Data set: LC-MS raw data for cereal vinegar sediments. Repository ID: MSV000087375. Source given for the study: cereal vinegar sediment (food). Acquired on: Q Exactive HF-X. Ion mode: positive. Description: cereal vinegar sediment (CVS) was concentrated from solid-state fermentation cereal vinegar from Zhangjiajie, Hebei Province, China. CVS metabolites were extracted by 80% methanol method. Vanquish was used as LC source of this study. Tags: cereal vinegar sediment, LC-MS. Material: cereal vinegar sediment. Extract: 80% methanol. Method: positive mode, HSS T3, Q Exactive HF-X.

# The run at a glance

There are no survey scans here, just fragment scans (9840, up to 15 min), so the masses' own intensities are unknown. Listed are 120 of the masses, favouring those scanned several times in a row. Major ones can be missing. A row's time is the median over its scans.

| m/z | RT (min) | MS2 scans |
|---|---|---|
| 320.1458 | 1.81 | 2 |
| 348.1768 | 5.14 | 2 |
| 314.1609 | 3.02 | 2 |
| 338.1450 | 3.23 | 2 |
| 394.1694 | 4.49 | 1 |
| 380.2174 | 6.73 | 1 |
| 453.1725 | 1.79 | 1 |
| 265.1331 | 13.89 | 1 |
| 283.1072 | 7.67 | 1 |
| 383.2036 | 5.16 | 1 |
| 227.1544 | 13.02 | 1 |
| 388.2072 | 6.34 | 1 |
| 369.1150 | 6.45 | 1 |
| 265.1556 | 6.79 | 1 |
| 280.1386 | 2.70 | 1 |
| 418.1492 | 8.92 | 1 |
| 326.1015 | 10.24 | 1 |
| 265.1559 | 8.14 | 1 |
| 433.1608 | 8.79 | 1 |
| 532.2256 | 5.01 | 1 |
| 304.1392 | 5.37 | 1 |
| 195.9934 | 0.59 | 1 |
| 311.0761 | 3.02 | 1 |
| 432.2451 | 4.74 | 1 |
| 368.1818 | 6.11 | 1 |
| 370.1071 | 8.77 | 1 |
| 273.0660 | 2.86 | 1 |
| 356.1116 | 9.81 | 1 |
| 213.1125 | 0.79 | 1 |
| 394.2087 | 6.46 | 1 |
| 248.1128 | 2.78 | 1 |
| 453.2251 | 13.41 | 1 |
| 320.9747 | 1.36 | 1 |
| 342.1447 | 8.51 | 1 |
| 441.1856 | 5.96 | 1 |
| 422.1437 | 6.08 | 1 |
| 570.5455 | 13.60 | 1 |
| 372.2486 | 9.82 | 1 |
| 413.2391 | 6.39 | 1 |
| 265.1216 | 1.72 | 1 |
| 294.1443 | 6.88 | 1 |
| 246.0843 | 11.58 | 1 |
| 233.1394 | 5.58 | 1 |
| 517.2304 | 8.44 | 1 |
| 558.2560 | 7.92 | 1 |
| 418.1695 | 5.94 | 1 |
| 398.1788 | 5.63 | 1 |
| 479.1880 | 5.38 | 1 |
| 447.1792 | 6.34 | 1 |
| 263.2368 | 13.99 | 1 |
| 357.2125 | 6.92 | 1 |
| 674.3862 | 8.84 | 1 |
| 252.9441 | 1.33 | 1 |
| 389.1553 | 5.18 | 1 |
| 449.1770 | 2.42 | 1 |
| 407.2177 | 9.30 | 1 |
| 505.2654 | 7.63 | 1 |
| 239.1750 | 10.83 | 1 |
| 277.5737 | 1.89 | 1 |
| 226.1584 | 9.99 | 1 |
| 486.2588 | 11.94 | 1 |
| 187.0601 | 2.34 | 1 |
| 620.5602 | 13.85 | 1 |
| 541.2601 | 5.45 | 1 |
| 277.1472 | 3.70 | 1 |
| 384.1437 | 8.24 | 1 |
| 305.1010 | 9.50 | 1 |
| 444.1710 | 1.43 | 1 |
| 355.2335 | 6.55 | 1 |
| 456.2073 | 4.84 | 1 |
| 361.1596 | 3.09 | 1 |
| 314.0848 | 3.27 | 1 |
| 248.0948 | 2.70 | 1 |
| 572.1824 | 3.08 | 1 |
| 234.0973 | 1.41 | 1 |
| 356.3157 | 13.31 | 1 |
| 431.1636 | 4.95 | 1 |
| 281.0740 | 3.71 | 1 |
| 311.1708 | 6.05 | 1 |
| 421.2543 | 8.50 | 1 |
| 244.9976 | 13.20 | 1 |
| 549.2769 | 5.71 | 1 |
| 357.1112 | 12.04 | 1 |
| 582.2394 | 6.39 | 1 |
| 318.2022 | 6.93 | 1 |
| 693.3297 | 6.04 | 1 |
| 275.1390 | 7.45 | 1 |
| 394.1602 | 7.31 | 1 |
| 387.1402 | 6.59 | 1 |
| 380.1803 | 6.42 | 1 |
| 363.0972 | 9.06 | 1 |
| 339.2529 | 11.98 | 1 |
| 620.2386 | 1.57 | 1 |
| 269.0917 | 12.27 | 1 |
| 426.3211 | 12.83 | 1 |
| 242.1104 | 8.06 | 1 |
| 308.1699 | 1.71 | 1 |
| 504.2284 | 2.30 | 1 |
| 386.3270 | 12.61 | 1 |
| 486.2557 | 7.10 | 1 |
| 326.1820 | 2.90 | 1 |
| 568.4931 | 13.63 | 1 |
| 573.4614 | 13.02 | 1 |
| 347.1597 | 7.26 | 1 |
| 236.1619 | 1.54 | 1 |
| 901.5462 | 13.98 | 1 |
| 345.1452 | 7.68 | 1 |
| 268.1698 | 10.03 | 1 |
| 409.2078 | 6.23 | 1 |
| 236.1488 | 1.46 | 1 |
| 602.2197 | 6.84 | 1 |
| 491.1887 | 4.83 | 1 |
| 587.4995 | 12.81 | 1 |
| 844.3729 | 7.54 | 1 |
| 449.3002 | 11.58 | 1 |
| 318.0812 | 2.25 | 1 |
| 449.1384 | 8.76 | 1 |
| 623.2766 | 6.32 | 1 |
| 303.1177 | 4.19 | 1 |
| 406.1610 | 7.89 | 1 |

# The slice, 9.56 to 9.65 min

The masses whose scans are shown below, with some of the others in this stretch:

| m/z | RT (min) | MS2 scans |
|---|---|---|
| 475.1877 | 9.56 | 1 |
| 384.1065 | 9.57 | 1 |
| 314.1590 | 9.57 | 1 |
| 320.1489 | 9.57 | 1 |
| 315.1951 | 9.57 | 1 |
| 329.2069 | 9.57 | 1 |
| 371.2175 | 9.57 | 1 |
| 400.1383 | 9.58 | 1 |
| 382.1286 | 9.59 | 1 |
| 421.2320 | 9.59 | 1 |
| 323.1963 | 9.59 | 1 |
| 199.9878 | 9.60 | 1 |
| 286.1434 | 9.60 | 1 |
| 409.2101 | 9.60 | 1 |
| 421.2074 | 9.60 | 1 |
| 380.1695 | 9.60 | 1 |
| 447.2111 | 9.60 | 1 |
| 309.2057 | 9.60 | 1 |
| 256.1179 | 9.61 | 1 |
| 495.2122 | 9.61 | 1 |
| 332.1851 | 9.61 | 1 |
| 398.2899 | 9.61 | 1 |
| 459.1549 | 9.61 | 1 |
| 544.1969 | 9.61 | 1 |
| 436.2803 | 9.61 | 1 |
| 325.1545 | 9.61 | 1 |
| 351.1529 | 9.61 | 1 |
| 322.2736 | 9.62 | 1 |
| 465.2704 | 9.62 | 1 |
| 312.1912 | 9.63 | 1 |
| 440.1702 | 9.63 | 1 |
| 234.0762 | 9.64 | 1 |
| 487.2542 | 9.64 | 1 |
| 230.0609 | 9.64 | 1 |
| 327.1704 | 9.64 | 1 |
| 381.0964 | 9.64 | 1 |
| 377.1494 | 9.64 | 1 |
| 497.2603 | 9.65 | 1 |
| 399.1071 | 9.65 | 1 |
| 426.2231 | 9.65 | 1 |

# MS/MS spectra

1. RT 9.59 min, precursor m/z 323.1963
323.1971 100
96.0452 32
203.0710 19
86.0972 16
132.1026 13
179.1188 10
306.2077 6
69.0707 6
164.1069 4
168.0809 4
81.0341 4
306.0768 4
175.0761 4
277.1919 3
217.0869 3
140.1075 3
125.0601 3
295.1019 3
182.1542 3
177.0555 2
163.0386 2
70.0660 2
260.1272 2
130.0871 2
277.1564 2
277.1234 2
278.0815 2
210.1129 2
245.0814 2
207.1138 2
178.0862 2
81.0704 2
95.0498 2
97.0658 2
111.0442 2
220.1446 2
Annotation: Best ion formula, uncertain: C17H27N2O4+. Confidence 0.59.
Fragment ions: 69.0707 = C5H9+ | 70.0660 = C4H8N+ | 81.0341 = C5H5O+ | 81.0704 = C6H9+ | 86.0972 = C5H12N+ | 95.0498 = C6H7O+ | 96.0452 = C5H6NO+ | 97.0658 = C6H9O+ | 111.0442 = C6H7O2+ | 125.0601 = C7H9O2+ | 130.0871 = C6H12NO2+ | 132.1026 = C6H14NO2+ | 140.1075 = C8H14NO+ | 164.1069 = C10H14NO+ | 168.0809 = C12H10N+ | 175.0761 = C11H11O2+ | 177.0555 = C10H9O3+ | 178.0862 = C10H12NO2+ | 179.1188 = C10H15N2O+ | 182.1542 = C11H20NO+ | 207.1138 = C11H15N2O2+ | 210.1129 = C11H16NO3+ | 277.1564 = C15H21N2O3+ loss of C2H6O | 277.1919 = C16H25N2O2+ loss of CH2O2 | 323.1971 = C17H27N2O4+ (precursor)

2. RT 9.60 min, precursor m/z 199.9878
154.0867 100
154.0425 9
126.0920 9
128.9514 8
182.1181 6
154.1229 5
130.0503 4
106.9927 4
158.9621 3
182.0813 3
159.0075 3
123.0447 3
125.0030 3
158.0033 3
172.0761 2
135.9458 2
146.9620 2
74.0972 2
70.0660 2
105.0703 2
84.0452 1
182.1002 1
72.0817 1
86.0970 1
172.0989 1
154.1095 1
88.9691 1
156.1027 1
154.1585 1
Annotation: No confident formula. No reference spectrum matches.

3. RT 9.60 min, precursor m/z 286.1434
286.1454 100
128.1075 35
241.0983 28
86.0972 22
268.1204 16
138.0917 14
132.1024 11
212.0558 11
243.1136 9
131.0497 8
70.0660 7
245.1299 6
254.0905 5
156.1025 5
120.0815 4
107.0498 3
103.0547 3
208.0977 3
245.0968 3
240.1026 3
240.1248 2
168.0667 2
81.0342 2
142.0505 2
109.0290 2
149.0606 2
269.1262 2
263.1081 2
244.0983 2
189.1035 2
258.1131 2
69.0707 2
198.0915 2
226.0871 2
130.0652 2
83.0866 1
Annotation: Likely formula C17H19NO3 ([M+H]+, ion C17H20NO3+). Confidence 0.78.
Fragment ions: 69.0707 = C5H9+ | 70.0660 = C4H8N+ | 81.0342 = C5H5O+ | 83.0866 = C6H11+ | 86.0972 = C5H12N+ | 103.0547 = C8H7+ | 107.0498 = C7H7O+ | 109.0290 = C6H5O2+ | 120.0815 = C8H10N+ | 128.1075 = C7H14NO+ | 130.0652 = C9H8N+ | 131.0497 = C9H7O+ | 132.1024 = C6H14NO2+ | 138.0917 = C8H12NO+ | 142.0505 = C6H8NO3+ | 149.0606 = C9H9O2+ | 156.1025 = C8H14NO2+ | 168.0667 = C8H10NO3+ | 198.0915 = C13H12NO+ loss of C4H8O2 | 208.0977 = C11H14NO3+ loss of C6H6 | 226.0871 = C14H12NO2+ loss of C3H8O | 240.1026 = C15H14NO2+ loss of C2H6O | 244.0983 = C14H14NO3+ loss of C3H6 | 258.1131 = C15H16NO3+ loss of C2H4 | 286.1454 = C17H20NO3+ (precursor)

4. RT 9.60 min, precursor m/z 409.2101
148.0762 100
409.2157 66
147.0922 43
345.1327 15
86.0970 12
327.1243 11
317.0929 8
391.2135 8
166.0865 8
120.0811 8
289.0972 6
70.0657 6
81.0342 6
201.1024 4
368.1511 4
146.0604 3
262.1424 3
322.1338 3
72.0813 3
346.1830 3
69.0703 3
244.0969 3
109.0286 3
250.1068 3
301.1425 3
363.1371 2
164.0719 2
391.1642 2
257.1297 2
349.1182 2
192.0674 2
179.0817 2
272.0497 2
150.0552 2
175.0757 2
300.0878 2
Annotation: Low-mass fragments fit 147.0922 C9H11N2+, 120.0811 C8H10N+, 86.0970 C5H12N+, 81.0342 C5H5O+, 70.0657 C4H8N+. No confident formula. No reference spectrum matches.

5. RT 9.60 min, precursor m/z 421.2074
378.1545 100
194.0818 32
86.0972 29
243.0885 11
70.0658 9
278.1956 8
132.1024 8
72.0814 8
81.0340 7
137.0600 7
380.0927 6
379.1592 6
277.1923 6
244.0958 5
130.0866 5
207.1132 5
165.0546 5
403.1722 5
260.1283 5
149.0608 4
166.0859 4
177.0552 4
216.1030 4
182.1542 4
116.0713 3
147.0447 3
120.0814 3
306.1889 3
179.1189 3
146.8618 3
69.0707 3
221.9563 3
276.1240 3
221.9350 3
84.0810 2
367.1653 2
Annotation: Low-mass fragments fit 132.1024 C6H14NO2+, 130.0866 C6H12NO2+, 86.0972 C5H12N+, 81.0340 C5H5O+, 72.0814 C4H10N+, 70.0658 C4H8N+. No confident formula. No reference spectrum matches.

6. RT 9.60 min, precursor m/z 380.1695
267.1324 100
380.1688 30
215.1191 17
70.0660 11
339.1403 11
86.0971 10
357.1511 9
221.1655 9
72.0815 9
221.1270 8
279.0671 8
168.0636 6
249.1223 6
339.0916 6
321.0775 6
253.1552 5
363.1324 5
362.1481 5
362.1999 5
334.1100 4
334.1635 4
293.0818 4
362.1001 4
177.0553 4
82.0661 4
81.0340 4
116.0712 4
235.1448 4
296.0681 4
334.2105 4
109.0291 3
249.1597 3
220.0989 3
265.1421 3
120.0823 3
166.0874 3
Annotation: Low-mass fragments fit 86.0971 C5H12N+, 72.0815 C4H10N+, 70.0660 C4H8N+. Formula candidates: C19H26NO7+, score 0.31. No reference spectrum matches.

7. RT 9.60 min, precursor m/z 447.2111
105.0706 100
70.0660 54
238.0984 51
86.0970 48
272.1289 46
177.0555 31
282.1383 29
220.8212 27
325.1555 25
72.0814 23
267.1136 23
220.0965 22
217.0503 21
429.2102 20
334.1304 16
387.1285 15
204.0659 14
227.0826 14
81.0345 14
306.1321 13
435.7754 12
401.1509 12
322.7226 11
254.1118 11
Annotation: Low-mass fragments fit 105.0706 C8H9+, 86.0970 C5H12N+, 72.0814 C4H10N+, 70.0660 C4H8N+. No confident formula. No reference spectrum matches.

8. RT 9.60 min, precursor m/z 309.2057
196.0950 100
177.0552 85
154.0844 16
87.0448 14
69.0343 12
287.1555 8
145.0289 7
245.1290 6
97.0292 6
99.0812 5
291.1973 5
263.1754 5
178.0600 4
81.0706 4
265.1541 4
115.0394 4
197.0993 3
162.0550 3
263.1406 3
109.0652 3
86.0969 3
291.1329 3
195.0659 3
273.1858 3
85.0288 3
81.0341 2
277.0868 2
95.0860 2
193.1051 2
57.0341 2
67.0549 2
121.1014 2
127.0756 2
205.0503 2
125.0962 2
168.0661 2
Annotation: Low-mass fragments fit 99.0812 C6H11O+, 97.0292 C5H5O2+, 87.0448 C4H7O2+, 69.0343 C4H5O+. No confident formula. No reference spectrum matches.

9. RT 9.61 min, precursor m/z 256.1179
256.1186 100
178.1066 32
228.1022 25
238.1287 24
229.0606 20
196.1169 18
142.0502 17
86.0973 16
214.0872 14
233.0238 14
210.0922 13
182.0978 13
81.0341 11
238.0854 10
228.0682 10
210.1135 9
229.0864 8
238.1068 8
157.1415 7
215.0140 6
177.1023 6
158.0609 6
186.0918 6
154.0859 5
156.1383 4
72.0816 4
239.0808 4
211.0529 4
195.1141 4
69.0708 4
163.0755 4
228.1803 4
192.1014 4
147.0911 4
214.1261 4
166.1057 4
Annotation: Composition C12H18NO5+; not identified further. This ion alone may not settle the call.

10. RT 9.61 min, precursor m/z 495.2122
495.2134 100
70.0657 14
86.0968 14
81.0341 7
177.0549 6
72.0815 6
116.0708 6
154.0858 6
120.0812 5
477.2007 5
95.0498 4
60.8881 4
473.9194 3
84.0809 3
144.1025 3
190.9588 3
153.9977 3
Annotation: Low-mass fragments fit 144.1025 C7H14NO2+, 120.0812 C8H10N+, 116.0708 C5H10NO2+, 95.0498 C6H7O+, 86.0968 C5H12N+, 84.0809 C5H10N+, 81.0341 C5H5O+, 72.0815 C4H10N+, 70.0657 C4H8N+. No confident formula. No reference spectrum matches.

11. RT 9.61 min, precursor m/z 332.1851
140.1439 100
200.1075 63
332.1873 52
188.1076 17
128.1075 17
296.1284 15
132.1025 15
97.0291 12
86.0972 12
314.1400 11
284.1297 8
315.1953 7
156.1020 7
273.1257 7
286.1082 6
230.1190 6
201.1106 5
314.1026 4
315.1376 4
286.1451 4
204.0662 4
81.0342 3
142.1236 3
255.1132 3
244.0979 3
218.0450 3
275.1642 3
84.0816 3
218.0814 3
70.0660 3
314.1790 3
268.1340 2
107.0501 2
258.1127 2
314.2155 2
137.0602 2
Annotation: Best ion formula, uncertain: C19H26NO4+. Confidence 0.78.
Fragment ions: 86.0972 = C5H12N+ | 97.0291 = C5H5O2+ | 128.1075 = C7H14NO+ | 132.1025 = C6H14NO2+ | 140.1439 = C9H18N+ | 156.1020 = C8H14NO2+ | 188.1076 = C12H14NO+ | 200.1075 = C13H14NO+ | 230.1190 = C14H16NO2+ | 284.1297 = C17H18NO3+ | 332.1873 = C19H26NO4+ (precursor)

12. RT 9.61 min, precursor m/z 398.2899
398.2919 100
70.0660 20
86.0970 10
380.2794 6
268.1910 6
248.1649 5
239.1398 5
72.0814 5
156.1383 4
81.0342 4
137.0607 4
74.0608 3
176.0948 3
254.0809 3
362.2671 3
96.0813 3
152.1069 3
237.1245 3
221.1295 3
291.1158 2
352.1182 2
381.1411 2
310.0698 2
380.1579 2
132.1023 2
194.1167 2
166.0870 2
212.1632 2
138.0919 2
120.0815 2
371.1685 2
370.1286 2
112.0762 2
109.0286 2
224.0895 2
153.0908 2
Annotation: Composition C22H40NO5+; not identified further. This scan alone may not settle the call. Confidence 0.92.
Fragment ions: 70.0660 = C4H8N+ | 72.0814 = C4H10N+ | 74.0608 = C3H8NO+ | 81.0342 = C5H5O+ | 86.0970 = C5H12N+ | 96.0813 = C6H10N+ | 109.0286 = C6H5O2+ | 112.0762 = C6H10NO+ | 120.0815 = C8H10N+ | 132.1023 = C6H14NO2+ | 137.0607 = C8H9O2+ | 138.0919 = C8H12NO+ | 152.1069 = C9H14NO+ | 153.0908 = C9H13O2+ | 156.1383 = C9H18NO+ | 166.0870 = C9H12NO2+ | 268.1910 = C15H26NO3+ | 398.2919 = C22H40NO5+ (precursor)

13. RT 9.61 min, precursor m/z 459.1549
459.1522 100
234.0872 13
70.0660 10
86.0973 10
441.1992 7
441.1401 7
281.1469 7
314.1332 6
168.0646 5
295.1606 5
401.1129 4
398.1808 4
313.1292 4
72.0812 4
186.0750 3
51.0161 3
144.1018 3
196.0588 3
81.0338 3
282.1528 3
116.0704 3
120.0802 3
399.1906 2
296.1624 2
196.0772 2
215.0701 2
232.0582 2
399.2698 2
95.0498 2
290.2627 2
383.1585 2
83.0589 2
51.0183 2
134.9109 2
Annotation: Low-mass fragments fit 95.0498 C6H7O+, 86.0973 C5H12N+, 81.0338 C5H5O+, 72.0812 C4H10N+, 70.0660 C4H8N+. No confident formula. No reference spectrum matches.

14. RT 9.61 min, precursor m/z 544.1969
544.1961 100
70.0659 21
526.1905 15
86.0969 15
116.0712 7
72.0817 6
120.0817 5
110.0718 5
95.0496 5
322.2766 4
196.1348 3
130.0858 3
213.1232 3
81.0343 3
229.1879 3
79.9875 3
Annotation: Low-mass fragments fit 120.0817 C8H10N+, 116.0712 C5H10NO2+, 110.0718 C5H8N3+, 95.0496 C6H7O+, 86.0969 C5H12N+, 81.0343 C5H5O+, 70.0659 C4H8N+. No confident formula. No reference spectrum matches.

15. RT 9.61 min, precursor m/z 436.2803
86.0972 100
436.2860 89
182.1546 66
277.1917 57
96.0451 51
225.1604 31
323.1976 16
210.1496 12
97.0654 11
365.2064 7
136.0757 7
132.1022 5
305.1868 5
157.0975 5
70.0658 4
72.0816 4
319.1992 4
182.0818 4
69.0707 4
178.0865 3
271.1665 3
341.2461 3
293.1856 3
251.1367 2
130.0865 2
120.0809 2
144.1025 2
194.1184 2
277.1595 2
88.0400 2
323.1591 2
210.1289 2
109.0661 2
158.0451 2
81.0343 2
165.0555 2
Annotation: Formula candidates: C23H38N3O5+, score 0.66. If right, neutral C23H37N3O5, [M+H]+. Assuming C23H38N3O5+: fragment formulas: 323.1976 C17H27N2O4+, 305.1868 C17H25N2O3+, 277.1917 C16H25N2O2+, 225.1604 C12H21N2O2+, 210.1496 C12H20NO2+, 182.1546 C11H20NO+, 157.0975 C7H13N2O2+, 136.0757 C8H10NO+, 132.1022 C6H14NO2+, 97.0654 C6H9O+, 96.0451 C5H6NO+, 86.0972 C5H12N+, 72.0816 C4H10N+, 70.0658 C4H8N+. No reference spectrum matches.

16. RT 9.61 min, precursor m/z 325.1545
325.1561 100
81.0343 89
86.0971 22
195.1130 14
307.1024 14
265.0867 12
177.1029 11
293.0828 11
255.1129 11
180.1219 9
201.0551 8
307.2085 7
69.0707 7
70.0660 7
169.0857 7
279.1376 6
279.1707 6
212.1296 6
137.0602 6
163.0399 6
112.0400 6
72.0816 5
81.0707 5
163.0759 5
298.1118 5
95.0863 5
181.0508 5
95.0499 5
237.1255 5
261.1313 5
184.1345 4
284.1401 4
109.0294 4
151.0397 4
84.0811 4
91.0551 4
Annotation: Best ion formula, uncertain: C19H21N2O3+. This ion alone may not settle the call. Confidence 0.81.
Fragment ions: 69.0707 = C5H9+ | 70.0660 = C4H8N+ | 72.0816 = C4H10N+ | 81.0343 = C5H5O+ | 81.0707 = C6H9+ | 84.0811 = C5H10N+ | 86.0971 = C5H12N+ | 91.0551 = C7H7+ | 95.0499 = C6H7O+ | 95.0863 = C7H11+ | 109.0294 = C6H5O2+ | 112.0400 = C5H6NO2+ | 137.0602 = C8H9O2+ | 151.0397 = C8H7O3+ | 163.0399 = C9H7O3+ | 163.0759 = C10H11O2+ | 177.1029 = C10H13N2O+ | 195.1130 = C10H15N2O2+ | 201.0551 = C12H9O3+ | 265.0867 = C17H13O3+ loss of C2H8N2 | 325.1561 = C19H21N2O3+ (precursor)

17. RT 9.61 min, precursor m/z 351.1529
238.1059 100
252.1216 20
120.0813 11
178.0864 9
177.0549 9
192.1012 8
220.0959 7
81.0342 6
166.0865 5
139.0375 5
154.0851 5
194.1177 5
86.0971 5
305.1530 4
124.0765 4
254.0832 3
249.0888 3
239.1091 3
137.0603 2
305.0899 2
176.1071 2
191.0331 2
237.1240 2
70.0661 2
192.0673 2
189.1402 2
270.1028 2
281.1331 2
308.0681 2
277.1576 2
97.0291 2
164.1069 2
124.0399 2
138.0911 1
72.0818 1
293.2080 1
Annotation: Low-mass fragments fit 120.0813 C8H10N+, 81.0342 C5H5O+. No confident formula. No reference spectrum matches.

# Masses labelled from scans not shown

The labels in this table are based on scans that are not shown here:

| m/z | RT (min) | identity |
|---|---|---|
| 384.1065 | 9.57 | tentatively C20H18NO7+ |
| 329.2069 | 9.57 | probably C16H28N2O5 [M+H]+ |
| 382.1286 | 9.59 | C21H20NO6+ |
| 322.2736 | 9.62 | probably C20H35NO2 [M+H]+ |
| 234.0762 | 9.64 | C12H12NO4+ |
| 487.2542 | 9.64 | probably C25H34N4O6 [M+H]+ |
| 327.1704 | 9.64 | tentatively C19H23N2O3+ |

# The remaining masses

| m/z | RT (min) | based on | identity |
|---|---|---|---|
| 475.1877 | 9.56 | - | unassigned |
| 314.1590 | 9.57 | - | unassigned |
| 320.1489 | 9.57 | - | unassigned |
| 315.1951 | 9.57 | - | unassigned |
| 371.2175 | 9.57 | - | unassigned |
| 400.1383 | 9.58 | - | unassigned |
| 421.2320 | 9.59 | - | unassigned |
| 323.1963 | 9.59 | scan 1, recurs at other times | tentatively C17H27N2O4+ (perhaps background, or a peak's tail) |
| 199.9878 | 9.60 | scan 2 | unassigned |
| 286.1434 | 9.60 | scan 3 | probably C17H19NO3 [M+H]+ |
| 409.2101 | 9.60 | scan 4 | unassigned |
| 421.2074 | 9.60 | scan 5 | unassigned |
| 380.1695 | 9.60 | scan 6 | unassigned |
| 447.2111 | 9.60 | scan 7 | unassigned |
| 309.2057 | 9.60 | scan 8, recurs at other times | unassigned (perhaps background, or a peak's tail) |
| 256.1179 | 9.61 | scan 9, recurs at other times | probably C12H18NO5+ (perhaps background, or a peak's tail) |
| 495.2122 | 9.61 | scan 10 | unassigned |
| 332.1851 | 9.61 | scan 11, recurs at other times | tentatively C19H26NO4+ (perhaps background, or a peak's tail) |
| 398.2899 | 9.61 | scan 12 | probably C22H40NO5+ |
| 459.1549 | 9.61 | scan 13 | unassigned |
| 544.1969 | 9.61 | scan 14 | unassigned |
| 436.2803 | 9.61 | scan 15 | unassigned |
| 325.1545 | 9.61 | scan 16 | tentatively C19H21N2O3+ |
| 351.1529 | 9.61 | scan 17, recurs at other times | unassigned (perhaps background, or a peak's tail) |
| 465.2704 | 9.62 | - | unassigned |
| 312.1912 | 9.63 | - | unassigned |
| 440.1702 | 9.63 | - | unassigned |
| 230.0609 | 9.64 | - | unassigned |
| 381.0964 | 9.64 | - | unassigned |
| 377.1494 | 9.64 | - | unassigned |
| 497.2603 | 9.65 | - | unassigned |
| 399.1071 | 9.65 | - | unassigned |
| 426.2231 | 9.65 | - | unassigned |